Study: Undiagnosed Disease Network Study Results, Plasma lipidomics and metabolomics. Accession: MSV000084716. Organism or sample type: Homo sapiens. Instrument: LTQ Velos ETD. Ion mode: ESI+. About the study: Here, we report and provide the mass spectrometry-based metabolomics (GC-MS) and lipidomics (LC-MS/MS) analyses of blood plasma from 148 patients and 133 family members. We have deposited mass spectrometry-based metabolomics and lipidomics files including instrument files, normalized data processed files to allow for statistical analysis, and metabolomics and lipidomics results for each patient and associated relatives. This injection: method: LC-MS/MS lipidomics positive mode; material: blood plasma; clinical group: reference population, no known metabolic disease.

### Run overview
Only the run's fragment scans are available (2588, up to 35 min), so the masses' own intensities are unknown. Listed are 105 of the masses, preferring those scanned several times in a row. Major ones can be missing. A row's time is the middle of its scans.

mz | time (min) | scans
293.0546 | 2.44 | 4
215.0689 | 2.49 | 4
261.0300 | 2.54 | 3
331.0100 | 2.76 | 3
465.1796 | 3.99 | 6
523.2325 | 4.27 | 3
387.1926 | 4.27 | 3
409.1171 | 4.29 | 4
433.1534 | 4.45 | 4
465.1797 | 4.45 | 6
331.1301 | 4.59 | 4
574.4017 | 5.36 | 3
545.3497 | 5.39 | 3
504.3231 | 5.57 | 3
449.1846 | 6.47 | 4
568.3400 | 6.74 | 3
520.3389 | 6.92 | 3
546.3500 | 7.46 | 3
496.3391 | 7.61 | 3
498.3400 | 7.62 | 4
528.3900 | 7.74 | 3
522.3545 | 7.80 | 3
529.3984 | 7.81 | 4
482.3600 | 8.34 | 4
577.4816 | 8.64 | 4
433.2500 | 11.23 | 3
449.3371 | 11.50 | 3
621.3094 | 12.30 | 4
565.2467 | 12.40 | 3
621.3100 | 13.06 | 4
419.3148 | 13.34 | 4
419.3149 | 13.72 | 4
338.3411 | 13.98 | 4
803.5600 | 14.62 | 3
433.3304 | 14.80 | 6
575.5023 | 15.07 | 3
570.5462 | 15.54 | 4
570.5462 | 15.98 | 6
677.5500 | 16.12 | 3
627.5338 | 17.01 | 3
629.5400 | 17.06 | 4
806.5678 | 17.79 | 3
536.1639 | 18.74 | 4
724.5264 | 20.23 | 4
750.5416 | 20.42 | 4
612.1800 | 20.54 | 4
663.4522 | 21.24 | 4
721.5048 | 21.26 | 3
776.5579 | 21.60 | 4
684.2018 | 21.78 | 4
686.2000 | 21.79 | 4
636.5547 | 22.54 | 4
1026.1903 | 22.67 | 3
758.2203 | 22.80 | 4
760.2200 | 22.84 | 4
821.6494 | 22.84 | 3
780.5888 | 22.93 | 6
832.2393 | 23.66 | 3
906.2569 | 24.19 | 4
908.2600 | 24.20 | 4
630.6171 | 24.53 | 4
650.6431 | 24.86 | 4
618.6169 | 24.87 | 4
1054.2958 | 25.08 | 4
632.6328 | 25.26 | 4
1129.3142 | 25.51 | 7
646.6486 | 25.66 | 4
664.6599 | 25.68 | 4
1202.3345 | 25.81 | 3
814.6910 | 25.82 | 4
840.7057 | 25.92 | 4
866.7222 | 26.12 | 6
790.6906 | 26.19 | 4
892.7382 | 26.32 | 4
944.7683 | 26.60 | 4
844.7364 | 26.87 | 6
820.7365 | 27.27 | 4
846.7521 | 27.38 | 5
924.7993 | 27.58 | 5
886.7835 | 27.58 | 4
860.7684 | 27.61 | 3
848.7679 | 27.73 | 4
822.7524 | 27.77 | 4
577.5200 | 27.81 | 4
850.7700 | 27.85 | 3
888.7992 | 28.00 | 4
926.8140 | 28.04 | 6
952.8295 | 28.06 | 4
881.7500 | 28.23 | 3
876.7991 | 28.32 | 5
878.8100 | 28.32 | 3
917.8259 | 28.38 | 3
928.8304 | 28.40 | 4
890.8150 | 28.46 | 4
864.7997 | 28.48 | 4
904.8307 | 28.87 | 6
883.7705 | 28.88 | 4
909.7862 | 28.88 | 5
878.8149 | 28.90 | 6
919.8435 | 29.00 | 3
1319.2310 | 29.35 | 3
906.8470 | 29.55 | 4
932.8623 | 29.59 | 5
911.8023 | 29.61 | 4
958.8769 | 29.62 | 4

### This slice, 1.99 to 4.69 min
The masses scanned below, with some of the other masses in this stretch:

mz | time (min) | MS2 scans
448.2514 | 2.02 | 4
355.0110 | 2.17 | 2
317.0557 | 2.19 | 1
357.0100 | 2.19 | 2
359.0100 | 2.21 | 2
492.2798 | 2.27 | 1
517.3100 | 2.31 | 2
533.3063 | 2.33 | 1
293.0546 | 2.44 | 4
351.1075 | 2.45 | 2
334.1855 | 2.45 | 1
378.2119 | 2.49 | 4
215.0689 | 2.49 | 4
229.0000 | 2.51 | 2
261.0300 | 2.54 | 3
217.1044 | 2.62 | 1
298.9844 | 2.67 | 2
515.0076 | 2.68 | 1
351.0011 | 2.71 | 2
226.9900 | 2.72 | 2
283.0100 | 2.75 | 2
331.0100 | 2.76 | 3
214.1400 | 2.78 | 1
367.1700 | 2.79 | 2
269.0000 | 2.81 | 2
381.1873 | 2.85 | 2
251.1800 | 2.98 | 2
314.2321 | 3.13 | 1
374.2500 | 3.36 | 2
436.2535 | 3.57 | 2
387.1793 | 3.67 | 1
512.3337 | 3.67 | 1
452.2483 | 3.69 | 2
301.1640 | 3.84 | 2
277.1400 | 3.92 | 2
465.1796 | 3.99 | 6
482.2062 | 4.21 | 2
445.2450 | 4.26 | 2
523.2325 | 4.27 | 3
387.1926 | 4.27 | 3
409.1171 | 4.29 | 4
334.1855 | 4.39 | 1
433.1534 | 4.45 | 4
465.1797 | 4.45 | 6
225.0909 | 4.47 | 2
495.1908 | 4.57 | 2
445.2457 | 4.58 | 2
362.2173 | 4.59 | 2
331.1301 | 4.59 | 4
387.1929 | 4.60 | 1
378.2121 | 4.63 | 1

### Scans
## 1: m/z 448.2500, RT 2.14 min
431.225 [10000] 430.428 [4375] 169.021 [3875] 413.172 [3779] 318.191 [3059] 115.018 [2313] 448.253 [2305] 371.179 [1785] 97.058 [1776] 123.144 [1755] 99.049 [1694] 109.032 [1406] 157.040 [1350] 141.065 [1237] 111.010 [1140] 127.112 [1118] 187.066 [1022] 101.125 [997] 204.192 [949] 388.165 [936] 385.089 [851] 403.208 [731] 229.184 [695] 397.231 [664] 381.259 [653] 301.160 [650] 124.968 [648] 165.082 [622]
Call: Fragments with one fitting formula: 141.065 C6H9N2O2+, 127.112 C8H15O+. No confident formula. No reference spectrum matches.

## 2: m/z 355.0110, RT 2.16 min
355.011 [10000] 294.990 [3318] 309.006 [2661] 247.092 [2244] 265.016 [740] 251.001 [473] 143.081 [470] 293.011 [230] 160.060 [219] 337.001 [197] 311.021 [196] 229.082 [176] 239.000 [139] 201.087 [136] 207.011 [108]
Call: Neutral losses: CH2O2 to 309.006, C2H4O2 to 294.990. Fragments with one fitting formula: 143.081 C6H11N2O2+. No confident formula. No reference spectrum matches.

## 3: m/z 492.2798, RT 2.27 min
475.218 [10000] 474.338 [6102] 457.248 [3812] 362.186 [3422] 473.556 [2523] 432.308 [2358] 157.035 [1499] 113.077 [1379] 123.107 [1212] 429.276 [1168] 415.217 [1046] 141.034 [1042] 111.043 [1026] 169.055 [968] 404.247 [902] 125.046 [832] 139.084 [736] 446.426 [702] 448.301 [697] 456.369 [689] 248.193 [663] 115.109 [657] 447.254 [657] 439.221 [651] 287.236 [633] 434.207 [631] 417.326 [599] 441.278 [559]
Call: Composition C23H42NO10+; not identified further. This scan alone may not settle the call.

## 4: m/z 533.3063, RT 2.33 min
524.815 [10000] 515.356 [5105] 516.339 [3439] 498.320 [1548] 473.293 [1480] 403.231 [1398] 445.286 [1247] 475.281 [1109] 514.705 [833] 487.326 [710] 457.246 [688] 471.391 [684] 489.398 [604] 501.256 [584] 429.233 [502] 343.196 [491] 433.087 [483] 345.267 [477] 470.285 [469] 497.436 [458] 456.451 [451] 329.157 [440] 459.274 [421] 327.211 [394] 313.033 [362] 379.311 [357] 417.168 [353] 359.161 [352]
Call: Tentative composition C28H46NaO8+. This scan alone may not settle the call. Much of the strong signal is not assigned to this ion.

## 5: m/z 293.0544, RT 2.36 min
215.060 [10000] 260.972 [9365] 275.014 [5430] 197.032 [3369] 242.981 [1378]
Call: Likely inorganic or metal-containing ion. This scan alone may not settle the call.

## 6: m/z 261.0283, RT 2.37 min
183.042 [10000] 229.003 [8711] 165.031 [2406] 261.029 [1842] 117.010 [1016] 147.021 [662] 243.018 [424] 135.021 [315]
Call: Likely calcium adduct ion: CaC8H13O7+.

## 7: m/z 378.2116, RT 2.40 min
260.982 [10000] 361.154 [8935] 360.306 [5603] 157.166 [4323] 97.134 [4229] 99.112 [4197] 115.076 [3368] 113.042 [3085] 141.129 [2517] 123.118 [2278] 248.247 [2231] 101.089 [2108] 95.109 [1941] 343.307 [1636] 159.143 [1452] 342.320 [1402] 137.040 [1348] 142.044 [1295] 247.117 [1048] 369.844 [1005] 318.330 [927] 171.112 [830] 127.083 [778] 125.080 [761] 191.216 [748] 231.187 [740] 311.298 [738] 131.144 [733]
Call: Fragments with one fitting formula: 171.112 C8H15N2O2+, 115.076 C6H11O2+. No confident formula. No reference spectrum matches.

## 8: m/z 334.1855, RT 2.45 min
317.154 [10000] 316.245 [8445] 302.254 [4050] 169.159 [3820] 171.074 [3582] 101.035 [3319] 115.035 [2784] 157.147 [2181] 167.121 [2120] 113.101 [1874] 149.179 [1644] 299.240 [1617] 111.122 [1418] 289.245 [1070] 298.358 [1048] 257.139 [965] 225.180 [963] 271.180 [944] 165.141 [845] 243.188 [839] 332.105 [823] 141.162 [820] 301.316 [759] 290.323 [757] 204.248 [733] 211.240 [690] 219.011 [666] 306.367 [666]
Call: Composition C15H28NO7+; not identified further. This scan alone may not settle the call.

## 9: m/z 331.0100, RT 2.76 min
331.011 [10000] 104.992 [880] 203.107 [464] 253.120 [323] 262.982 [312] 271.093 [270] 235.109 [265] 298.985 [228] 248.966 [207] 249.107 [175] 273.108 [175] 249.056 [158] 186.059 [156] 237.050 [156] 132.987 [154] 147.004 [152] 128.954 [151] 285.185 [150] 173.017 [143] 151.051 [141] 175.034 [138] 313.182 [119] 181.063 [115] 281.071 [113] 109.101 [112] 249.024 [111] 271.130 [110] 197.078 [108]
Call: Neutral losses: CH4O to 298.985. Fragments with one fitting formula: 109.101 C8H13+. No confident formula. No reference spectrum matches.

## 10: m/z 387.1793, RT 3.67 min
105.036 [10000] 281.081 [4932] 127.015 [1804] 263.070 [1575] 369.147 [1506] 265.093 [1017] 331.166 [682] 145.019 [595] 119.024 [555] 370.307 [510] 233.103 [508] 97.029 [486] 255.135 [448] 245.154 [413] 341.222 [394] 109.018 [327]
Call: Tentative composition C22H27O6+. Much of the strong signal is not assigned to this ion.

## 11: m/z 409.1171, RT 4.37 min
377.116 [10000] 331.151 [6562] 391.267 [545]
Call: Likely metal adduct ion. This scan alone may not settle the call.

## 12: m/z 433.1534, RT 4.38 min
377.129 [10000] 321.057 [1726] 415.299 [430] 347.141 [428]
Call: Candidate ion formulas, none certain: C20H25N4O5S+, score 0.53. Top candidate: [M+H]+ of C20H24N4O5S. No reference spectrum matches.

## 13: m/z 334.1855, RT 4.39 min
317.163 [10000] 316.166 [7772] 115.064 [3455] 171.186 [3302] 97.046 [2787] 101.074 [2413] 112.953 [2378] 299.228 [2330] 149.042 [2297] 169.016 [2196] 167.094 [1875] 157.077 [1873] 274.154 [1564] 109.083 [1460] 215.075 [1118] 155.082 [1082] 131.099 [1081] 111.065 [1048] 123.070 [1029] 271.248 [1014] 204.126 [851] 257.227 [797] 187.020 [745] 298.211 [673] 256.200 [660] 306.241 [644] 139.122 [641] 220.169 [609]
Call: Composition C15H28NO7+; not identified further. This scan alone may not settle the call.

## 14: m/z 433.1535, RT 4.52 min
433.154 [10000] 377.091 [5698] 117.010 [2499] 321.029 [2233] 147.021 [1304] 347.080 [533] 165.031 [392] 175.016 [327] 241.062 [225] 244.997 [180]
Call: Tentative composition C19H31O7P2+.
Structure candidates for C19H30O7P2 [M+H]+, most likely first: 0.16 CC(C)(C)c1ccc(OP2(=O)OCC3(COP(=O)(O)C3)CO2)c(C(C)(C)C)c1 (in silico) | 0.84 other
Peak formulas, by exact mass: 147.021: C5H8O3P+ | 165.031: C5H10O4P+ | 175.016: C6H8O4P+ | 321.029: C11H15O7P2+ loss of C8H16 | 347.080: C14H21O6P2+ loss of C5H10O | 377.091: C15H23O7P2+ loss of C4H8 | 433.154: C19H31O7P2+ (precursor)

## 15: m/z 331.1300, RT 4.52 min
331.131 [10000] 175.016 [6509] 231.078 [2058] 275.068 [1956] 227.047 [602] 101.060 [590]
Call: Tentative composition C15H24O6P+.
Structure candidates for C15H23O6P [M+H]+, most likely first: 0.15 CCCCOP(=O)(OCC1(CO)COC1)Oc1ccccc1 (in silico) | 0.85 other
Peak formulas, by exact mass: 101.060: C5H9O2+ | 175.016: C6H8O4P+ loss of C9H16O2 | 227.047: C10H12O4P+ loss of C5H12O2 | 231.078: C10H16O4P+ loss of C5H8O2 | 275.068: C11H16O6P+ loss of C4H8 | 331.131: C15H24O6P+ (precursor)

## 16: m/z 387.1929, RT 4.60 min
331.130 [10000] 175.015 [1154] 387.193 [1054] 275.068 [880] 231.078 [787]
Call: Tentative composition C22H23N6O+. Possibly formed in the source.
Peak formulas, by exact mass: 331.130: C18H15N6O+ loss of C4H8 | 387.193: C22H23N6O+ (precursor)

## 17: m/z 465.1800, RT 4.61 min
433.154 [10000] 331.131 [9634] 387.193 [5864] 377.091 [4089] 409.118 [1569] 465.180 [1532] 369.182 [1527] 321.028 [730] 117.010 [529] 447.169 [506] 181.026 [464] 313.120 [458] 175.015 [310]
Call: Neutral losses: CH4O to 433.154, C4H8 to 409.118. Candidate ion formulas, none certain: C20H35O8P2+, score 0.58. Top candidate: [M+H]+ of C20H34O8P2. Under C20H35O8P2+: assigned product ions: 447.169 C20H33O7P2+, 433.154 C19H31O7P2+, 409.118 C16H27O8P2+, 377.091 C15H23O7P2+, 369.182 C19H30O5P+, 321.028 C11H15O7P2+, 313.120 C15H22O5P+, 181.026 C5H10O5P+. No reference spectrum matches.

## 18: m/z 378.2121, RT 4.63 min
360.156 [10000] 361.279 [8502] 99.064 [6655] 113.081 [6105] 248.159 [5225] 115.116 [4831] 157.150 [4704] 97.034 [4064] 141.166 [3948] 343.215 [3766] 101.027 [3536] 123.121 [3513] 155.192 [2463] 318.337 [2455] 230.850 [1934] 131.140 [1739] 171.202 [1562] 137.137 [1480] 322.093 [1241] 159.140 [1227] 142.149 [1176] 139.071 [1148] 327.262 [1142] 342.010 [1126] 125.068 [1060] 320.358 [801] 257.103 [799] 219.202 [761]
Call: Tentative composition C17H32NO8+. This scan alone may not settle the call. Much of the strong signal is not assigned to this ion.

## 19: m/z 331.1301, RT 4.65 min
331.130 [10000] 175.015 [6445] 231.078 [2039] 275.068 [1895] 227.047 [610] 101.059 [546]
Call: Tentative composition C15H24O6P+.
Structure candidates for C15H23O6P [M+H]+, most likely first: 0.15 CCCCOP(=O)(OCC1(CO)COC1)Oc1ccccc1 (in silico) | 0.85 other
Peak formulas, by exact mass: 101.059: C5H9O2+ | 175.015: C6H8O4P+ loss of C9H16O2 | 227.047: C10H12O4P+ loss of C5H12O2 | 231.078: C10H16O4P+ loss of C5H8O2 | 275.068: C11H16O6P+ loss of C4H8 | 331.130: C15H24O6P+ (precursor)

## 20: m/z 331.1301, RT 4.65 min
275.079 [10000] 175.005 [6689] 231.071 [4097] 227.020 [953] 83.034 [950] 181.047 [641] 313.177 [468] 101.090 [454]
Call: Tentative composition C18H15N6O+. Possibly formed in the source.

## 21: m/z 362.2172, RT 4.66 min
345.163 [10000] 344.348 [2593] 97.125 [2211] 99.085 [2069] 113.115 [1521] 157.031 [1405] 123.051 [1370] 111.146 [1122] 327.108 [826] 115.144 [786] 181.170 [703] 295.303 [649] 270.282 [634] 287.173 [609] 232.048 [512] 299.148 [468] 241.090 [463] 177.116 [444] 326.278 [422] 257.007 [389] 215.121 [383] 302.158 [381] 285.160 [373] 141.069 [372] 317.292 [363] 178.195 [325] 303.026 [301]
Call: Tentative composition C17H32NO7+. This scan alone may not settle the call. Much of the strong signal is not assigned to this ion.

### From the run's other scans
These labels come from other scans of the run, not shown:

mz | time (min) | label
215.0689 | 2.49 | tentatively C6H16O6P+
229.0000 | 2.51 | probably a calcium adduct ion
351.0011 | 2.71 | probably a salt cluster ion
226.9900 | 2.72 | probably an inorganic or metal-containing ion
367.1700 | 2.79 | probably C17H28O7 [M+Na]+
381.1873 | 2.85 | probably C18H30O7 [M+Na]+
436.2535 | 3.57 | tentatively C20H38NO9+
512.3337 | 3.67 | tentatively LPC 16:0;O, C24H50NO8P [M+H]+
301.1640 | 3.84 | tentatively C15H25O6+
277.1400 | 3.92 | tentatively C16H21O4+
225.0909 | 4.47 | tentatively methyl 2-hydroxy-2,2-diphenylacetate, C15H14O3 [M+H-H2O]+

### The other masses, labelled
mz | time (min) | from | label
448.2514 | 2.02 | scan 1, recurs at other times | unknown (perhaps background, or a peak's tail)
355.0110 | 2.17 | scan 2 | unknown
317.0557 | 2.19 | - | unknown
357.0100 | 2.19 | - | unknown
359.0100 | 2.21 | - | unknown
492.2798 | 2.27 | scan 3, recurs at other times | probably C23H42NO10+ (perhaps background, or a peak's tail)
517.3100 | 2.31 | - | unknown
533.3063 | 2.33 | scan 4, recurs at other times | tentatively C28H46NaO8+ (the spectrum may be mixed) (perhaps background, or a peak's tail)
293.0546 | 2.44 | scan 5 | probably an inorganic or metal-containing ion
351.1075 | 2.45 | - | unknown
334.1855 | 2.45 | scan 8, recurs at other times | probably C15H28NO7+ (perhaps background, or a peak's tail)
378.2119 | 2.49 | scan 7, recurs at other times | unknown (perhaps background, or a peak's tail)
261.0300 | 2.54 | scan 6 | probably a calcium adduct ion
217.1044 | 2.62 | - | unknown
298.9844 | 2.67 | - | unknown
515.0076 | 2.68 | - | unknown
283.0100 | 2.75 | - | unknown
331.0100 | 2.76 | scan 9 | unknown
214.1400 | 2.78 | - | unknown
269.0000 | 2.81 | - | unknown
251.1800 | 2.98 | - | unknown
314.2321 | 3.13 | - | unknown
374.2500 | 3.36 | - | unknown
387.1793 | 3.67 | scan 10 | tentatively C22H27O6+ (the spectrum may be mixed)
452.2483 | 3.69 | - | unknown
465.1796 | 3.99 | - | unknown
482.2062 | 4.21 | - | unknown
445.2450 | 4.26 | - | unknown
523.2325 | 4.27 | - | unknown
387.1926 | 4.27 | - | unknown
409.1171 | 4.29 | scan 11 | probably a metal adduct ion
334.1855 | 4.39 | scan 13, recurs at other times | probably C15H28NO7+ (perhaps background, or a peak's tail)
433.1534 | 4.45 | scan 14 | tentatively C19H31O7P2+
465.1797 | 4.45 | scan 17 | unknown
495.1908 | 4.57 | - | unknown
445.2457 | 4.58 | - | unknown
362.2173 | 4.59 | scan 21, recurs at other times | tentatively C17H32NO7+ (the spectrum may be mixed) (perhaps background, or a peak's tail)
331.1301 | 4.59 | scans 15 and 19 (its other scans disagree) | tentatively C15H24O6P+
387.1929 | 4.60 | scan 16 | tentatively C22H23N6O+
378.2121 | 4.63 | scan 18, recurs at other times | tentatively C17H32NO8+ (the spectrum may be mixed) (perhaps background, or a peak's tail)